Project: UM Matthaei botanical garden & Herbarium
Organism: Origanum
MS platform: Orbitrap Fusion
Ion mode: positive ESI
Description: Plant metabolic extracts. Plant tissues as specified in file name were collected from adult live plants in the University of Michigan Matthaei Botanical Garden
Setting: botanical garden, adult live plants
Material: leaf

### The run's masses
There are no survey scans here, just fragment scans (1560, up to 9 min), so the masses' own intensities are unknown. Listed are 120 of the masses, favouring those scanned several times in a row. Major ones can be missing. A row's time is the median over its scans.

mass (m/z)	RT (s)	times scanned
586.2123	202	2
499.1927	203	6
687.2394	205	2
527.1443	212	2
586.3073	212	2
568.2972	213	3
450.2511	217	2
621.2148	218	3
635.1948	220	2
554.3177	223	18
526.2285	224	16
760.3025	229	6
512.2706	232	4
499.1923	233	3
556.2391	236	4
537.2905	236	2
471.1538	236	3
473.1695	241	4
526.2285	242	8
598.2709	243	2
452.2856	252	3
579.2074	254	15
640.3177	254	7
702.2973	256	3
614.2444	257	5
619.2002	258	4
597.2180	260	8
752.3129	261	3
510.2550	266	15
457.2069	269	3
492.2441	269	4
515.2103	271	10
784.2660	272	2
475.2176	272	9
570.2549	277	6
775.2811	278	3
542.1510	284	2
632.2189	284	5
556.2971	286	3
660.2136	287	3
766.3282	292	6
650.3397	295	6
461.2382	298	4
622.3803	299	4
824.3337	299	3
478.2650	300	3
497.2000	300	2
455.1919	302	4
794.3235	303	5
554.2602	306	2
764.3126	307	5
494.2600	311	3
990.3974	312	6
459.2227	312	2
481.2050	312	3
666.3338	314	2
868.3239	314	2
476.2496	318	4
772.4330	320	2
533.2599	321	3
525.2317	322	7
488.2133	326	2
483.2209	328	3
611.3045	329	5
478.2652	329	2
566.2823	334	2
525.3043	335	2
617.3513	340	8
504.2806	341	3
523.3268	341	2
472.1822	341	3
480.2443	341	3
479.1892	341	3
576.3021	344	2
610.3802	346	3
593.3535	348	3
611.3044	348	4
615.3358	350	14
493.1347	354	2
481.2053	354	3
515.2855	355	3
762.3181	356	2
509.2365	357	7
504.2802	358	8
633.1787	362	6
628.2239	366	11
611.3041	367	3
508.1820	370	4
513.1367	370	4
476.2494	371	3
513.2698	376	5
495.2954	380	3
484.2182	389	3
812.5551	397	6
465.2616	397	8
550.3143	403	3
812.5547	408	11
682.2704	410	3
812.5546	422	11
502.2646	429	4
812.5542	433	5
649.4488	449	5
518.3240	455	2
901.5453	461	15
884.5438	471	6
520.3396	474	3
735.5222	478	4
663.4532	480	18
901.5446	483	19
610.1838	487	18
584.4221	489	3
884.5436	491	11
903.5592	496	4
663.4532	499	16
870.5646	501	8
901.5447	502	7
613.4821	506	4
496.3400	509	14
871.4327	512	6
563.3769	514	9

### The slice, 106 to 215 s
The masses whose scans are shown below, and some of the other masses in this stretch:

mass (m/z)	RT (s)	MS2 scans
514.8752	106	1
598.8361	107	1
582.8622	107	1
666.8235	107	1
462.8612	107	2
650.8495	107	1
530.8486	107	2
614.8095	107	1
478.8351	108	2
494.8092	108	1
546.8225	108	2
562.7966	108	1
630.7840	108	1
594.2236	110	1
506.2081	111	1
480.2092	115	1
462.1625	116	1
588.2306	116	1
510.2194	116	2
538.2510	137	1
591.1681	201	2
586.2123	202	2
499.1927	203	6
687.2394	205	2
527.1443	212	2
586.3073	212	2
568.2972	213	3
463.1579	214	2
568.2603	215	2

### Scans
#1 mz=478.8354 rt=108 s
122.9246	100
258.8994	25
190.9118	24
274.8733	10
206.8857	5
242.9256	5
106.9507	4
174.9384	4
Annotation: Likely inorganic or metal-containing ion. (p = 0.80)

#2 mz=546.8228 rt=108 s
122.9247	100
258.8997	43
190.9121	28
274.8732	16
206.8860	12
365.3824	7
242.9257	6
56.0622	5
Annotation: Likely inorganic or metal-containing ion. (p = 0.80)

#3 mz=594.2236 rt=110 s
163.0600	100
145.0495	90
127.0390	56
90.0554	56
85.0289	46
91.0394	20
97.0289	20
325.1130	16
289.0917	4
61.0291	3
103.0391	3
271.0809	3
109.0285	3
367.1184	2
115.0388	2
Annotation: The ion is C21H40NO18+. (p = 0.93). Class: Organooxygen compounds.
Annotated peaks:
- 85.0289: C4H5O2+
- 91.0394: C3H7O3+
- 97.0289: C5H5O2+
- 145.0495: C6H9O4+
- 163.0600: C6H11O5+
- 325.1130: C12H21O10+

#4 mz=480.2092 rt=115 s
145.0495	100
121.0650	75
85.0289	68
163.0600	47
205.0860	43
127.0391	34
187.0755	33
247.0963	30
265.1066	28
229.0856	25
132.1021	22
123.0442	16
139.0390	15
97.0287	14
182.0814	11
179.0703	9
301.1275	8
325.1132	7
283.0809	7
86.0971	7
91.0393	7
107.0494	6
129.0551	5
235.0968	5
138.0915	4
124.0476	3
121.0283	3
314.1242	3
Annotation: The ion is C20H34NO12+. (p = 1.00).
Annotated peaks:
- 85.0289: C4H5O2+
- 91.0393: C3H7O3+
- 97.0287: C5H5O2+
- 107.0494: C7H7O+
- 121.0650: C8H9O+
- 123.0442: C7H7O2+
- 129.0551: C6H9O3+
- 139.0390: C7H7O3+
- 145.0495: C6H9O4+
- 163.0600: C6H11O5+
- 179.0703: C10H11O3+
- 182.0814: C9H12NO3+
- 187.0755: C12H11O2+
- 205.0860: C12H13O3+
- 229.0856: C14H13O3+
- 235.0968: C13H15O4+
- 247.0963: C14H15O4+
- 301.1275: C14H21O7+
- 325.1132: C12H21O10+

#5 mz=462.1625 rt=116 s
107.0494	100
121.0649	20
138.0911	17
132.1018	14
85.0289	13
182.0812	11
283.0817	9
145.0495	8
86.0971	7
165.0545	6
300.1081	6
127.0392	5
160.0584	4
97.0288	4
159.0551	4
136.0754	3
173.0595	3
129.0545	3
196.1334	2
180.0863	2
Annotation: By mass alone: 121.0649 C8H9O+, 107.0494 C7H7O+, 86.0971 C5H12N+, 85.0289 C4H5O2+. Formula candidates: C19H28NO12+, score 0.28. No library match.

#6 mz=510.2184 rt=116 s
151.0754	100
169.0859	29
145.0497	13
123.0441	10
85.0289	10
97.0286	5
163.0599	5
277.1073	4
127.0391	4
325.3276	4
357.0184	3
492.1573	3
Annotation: Ion C21H36NO13+, likely [M+NH4]+ of C21H32O13; structure open. (p = 0.98).
Annotated peaks:
- 85.0289: C4H5O2+
- 97.0286: C5H5O2+
- 123.0441: C7H7O2+
- 145.0497: C6H9O4+
- 151.0754: C9H11O2+
- 163.0599: C6H11O5+
- 169.0859: C9H13O3+
- 277.1073: C15H17O5+

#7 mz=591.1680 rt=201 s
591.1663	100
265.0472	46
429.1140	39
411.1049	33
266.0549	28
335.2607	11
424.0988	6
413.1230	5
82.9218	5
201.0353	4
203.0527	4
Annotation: Ion C26H32NaO14+, likely [M+Na]+ of C26H32O14; structure open. (p = 0.95).
Annotated peaks:
- 203.0527: C6H12NaO6+
- 265.0472: C14H10NaO4+
- 266.0549: C14H11NaO4+•
- 411.1049: C20H20NaO8+
- 429.1140: C20H22NaO9+
- 591.1663: C26H32NaO14+ precursor

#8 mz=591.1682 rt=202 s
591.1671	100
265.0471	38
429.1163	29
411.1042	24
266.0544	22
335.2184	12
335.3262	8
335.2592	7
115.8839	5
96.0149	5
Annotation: Ion C26H32NaO14+, likely [M+Na]+ of C26H32O14; structure open. (p = 0.94).
Annotated peaks:
- 265.0471: C14H10NaO4+
- 266.0544: C14H11NaO4+•
- 411.1042: C20H20NaO8+
- 429.1163: C20H22NaO9+
- 591.1671: C26H32NaO14+ precursor

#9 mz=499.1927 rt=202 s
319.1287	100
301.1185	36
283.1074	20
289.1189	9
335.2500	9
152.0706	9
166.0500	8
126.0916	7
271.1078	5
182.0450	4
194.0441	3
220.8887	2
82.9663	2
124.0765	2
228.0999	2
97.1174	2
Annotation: Ion C22H31N2O11+, likely [M+H]+ of C22H30N2O11; structure open. (p = 0.86).
Annotated peaks:
- 126.0916: C7H12NO+
- 152.0706: C8H10NO2+
- 166.0500: C8H8NO3+
- 271.1078: C15H15N2O3+
- 289.1189: C15H17N2O4+
- 301.1185: C16H17N2O4+
- 319.1287: C16H19N2O5+

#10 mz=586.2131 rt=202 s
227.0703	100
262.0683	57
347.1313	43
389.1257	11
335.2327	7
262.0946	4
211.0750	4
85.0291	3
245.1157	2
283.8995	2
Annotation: Comes out with scan 7, and the two masses fit one molecule, C26H32O14, as [M+Na]+ there and [M+NH4]+ here. That would make the ion C26H36NO14+.
Annotated peaks:
- 227.0703: C14H11O3+
- 262.0683: C10H14O8+•
- 389.1257: C23H19NO5+•

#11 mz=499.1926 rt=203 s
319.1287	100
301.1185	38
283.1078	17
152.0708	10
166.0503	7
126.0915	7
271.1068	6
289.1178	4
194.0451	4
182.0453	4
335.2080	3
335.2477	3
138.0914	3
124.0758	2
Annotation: Ion C22H31N2O11+, likely [M+H]+ of C22H30N2O11; structure open. (p = 0.86).
Annotated peaks:
- 126.0915: C7H12NO+
- 152.0708: C8H10NO2+
- 166.0503: C8H8NO3+
- 194.0451: C9H8NO4+
- 271.1068: C15H15N2O3+
- 289.1178: C15H17N2O4+
- 301.1185: C16H17N2O4+
- 319.1287: C16H19N2O5+

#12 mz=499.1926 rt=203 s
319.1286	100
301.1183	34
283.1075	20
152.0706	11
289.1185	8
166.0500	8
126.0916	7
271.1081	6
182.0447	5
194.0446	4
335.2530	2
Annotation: Ion C22H31N2O11+, likely [M+H]+ of C22H30N2O11; structure open. (p = 0.86).
Annotated peaks:
- 126.0916: C7H12NO+
- 152.0706: C8H10NO2+
- 166.0500: C8H8NO3+
- 182.0447: C8H8NO4+
- 271.1081: C15H15N2O3+
- 289.1185: C15H17N2O4+
- 301.1183: C16H17N2O4+
- 319.1286: C16H19N2O5+

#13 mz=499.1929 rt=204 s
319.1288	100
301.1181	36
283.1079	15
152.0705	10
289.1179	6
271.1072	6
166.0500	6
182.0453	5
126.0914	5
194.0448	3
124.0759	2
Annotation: Ion C22H31N2O11+, likely [M+H]+ of C22H30N2O11; structure open. (p = 0.86).
Annotated peaks:
- 126.0914: C7H12NO+
- 152.0705: C8H10NO2+
- 166.0500: C8H8NO3+
- 182.0453: C8H8NO4+
- 271.1072: C15H15N2O3+
- 289.1179: C15H17N2O4+
- 301.1181: C16H17N2O4+
- 319.1288: C16H19N2O5+

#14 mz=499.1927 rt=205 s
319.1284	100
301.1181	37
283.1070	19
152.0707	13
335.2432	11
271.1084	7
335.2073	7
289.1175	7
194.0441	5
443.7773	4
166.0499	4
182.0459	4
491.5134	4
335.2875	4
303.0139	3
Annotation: Ion C22H31N2O11+, likely [M+H]+ of C22H30N2O11; structure open. (p = 0.85).
Annotated peaks:
- 152.0707: C8H10NO2+
- 166.0499: C8H8NO3+
- 182.0459: C8H8NO4+
- 194.0441: C9H8NO4+
- 271.1084: C15H15N2O3+
- 289.1175: C15H17N2O4+
- 301.1181: C16H17N2O4+
- 319.1284: C16H19N2O5+

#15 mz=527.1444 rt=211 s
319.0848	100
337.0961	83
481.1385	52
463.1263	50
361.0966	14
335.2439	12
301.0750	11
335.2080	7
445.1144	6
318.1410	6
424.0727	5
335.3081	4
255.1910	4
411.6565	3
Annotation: Neutral losses: CH2O2 to 481.1385. Formula candidates: C29H23N2O8+, score 0.61. If right, neutral C29H22N2O8, [M+H]+. Assuming C29H23N2O8+: peaks explained: 481.1385 C28H21N2O6+, 361.0966 C24H13N2O2+, 337.0961 C22H13N2O2+. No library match.

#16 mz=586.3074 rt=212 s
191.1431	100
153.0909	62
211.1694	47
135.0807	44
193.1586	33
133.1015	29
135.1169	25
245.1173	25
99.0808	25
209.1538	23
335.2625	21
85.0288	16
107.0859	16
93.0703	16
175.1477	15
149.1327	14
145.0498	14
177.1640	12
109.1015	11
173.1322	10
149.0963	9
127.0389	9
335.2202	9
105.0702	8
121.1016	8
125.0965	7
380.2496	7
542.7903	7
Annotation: Ion C25H48NO14+, likely [M+NH4]+ of C25H44O14; structure open. (p = 0.97).
Annotated peaks:
- 85.0288: C4H5O2+
- 93.0703: C7H9+
- 99.0808: C6H11O+
- 105.0702: C8H9+
- 107.0859: C8H11+
- 109.1015: C8H13+
- 121.1016: C9H13+
- 125.0965: C8H13O+
- 133.1015: C10H13+
- 135.0807: C9H11O+
- 135.1169: C10H15+
- 145.0498: C6H9O4+
- 149.0963: C10H13O+
- 149.1327: C11H17+
- 153.0909: C9H13O2+
- 173.1322: C13H17+
- 175.1477: C13H19+
- 177.1640: C13H21+
- 191.1431: C13H19O+
- 193.1586: C13H21O+
- 209.1538: C13H21O2+
- 211.1694: C13H23O2+
- 245.1173: C15H17O3+

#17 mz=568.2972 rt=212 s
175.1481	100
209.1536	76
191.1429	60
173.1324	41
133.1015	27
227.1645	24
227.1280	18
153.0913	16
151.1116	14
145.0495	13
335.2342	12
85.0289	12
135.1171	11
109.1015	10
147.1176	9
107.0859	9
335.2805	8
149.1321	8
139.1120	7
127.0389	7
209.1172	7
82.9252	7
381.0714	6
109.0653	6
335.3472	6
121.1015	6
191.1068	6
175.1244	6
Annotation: Ion C25H46NO13+, likely [M+NH4]+ of C25H42O13; structure open. (p = 0.97).
Annotated peaks:
- 85.0289: C4H5O2+
- 107.0859: C8H11+
- 109.0653: C7H9O+
- 109.1015: C8H13+
- 121.1015: C9H13+
- 133.1015: C10H13+
- 135.1171: C10H15+
- 139.1120: C9H15O+
- 145.0495: C6H9O4+
- 147.1176: C11H15+
- 149.1321: C11H17+
- 151.1116: C10H15O+
- 153.0913: C9H13O2+
- 173.1324: C13H17+
- 175.1481: C13H19+
- 191.1068: C12H15O2+
- 191.1429: C13H19O+
- 209.1172: C12H17O3+
- 209.1536: C13H21O2+
- 227.1280: C12H19O4+
- 227.1645: C13H23O3+
- 335.2805: C18H39O5+

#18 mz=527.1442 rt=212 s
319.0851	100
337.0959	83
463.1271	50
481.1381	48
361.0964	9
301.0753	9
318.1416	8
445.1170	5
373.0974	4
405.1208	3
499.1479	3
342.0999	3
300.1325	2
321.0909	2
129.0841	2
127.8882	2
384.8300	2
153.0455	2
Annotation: Neutral losses: CH2O2 to 481.1381, CH2O2 + H2O to 463.1271. Formula candidates: C29H23N2O8+, score 0.49. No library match.

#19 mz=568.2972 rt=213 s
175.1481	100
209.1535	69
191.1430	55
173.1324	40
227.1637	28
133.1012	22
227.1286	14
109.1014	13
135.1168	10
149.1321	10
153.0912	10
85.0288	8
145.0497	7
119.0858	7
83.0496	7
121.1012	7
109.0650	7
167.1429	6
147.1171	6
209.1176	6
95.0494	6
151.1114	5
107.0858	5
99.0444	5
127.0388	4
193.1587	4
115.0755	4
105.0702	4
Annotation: Ion C25H46NO13+, likely [M+NH4]+ of C25H42O13; structure open. (p = 0.99).
Annotated peaks:
- 83.0496: C5H7O+
- 85.0288: C4H5O2+
- 95.0494: C6H7O+
- 99.0444: C5H7O2+
- 105.0702: C8H9+
- 107.0858: C8H11+
- 109.0650: C7H9O+
- 109.1014: C8H13+
- 115.0755: C6H11O2+
- 119.0858: C9H11+
- 121.1012: C9H13+
- 133.1012: C10H13+
- 135.1168: C10H15+
- 145.0497: C6H9O4+
- 147.1171: C11H15+
- 149.1321: C11H17+
- 151.1114: C10H15O+
- 153.0912: C9H13O2+
- 167.1429: C11H19O+
- 173.1324: C13H17+
- 175.1481: C13H19+
- 191.1430: C13H19O+
- 193.1587: C13H21O+
- 209.1176: C12H17O3+
- 209.1535: C13H21O2+
- 227.1286: C12H19O4+
- 227.1637: C13H23O3+

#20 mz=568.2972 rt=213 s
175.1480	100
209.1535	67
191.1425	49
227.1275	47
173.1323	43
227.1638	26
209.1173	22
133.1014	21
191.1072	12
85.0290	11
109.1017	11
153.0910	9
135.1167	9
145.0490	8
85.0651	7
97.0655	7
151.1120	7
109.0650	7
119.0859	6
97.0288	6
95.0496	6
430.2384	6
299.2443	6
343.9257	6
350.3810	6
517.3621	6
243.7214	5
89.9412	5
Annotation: Ion C25H46NO13+, likely [M+NH4]+ of C25H42O13; structure open. (p = 0.94).
Annotated peaks:
- 85.0290: C4H5O2+
- 85.0651: C5H9O+
- 95.0496: C6H7O+
- 97.0288: C5H5O2+
- 97.0655: C6H9O+
- 109.0650: C7H9O+
- 109.1017: C8H13+
- 119.0859: C9H11+
- 133.1014: C10H13+
- 135.1167: C10H15+
- 145.0490: C6H9O4+
- 151.1120: C10H15O+
- 153.0910: C9H13O2+
- 173.1323: C13H17+
- 175.1480: C13H19+
- 191.1072: C12H15O2+
- 191.1425: C13H19O+
- 209.1173: C12H17O3+
- 209.1535: C13H21O2+
- 227.1275: C12H19O4+
- 227.1638: C13H23O3+

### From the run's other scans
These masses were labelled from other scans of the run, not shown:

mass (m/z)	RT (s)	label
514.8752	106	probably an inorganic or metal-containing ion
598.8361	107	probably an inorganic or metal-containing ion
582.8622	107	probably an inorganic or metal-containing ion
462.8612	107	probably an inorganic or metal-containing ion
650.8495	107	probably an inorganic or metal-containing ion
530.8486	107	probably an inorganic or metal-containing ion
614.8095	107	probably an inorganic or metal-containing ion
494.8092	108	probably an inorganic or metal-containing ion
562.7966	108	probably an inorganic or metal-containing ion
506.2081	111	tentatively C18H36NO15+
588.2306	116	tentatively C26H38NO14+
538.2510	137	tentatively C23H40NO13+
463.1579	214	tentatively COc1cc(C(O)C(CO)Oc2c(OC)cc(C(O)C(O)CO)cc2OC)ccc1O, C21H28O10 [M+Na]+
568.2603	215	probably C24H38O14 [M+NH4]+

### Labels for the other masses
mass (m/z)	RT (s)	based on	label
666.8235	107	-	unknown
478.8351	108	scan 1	probably an inorganic or metal-containing ion
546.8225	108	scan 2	probably an inorganic or metal-containing ion
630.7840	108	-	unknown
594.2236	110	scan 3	C21H40NO18+
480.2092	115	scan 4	C20H34NO12+
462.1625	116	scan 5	unknown
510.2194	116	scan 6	probably C21H32O13 [M+NH4]+
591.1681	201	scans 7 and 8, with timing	probably [M+Na]+ of the molecule that gives 586.2123 (C26H32O14)
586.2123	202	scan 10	probably C26H32O14 [M+NH4]+
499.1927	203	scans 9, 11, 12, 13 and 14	probably C22H30N2O11 [M+H]+
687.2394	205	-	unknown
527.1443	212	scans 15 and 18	unknown
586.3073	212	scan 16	probably C25H44O14 [M+NH4]+
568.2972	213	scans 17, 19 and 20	probably C25H42O13 [M+NH4]+

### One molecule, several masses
- At 202 s, 2 masses probably come from one molecule, C26H32O14: 586.2123 [M+NH4]+ and 591.1681 [M+Na]+.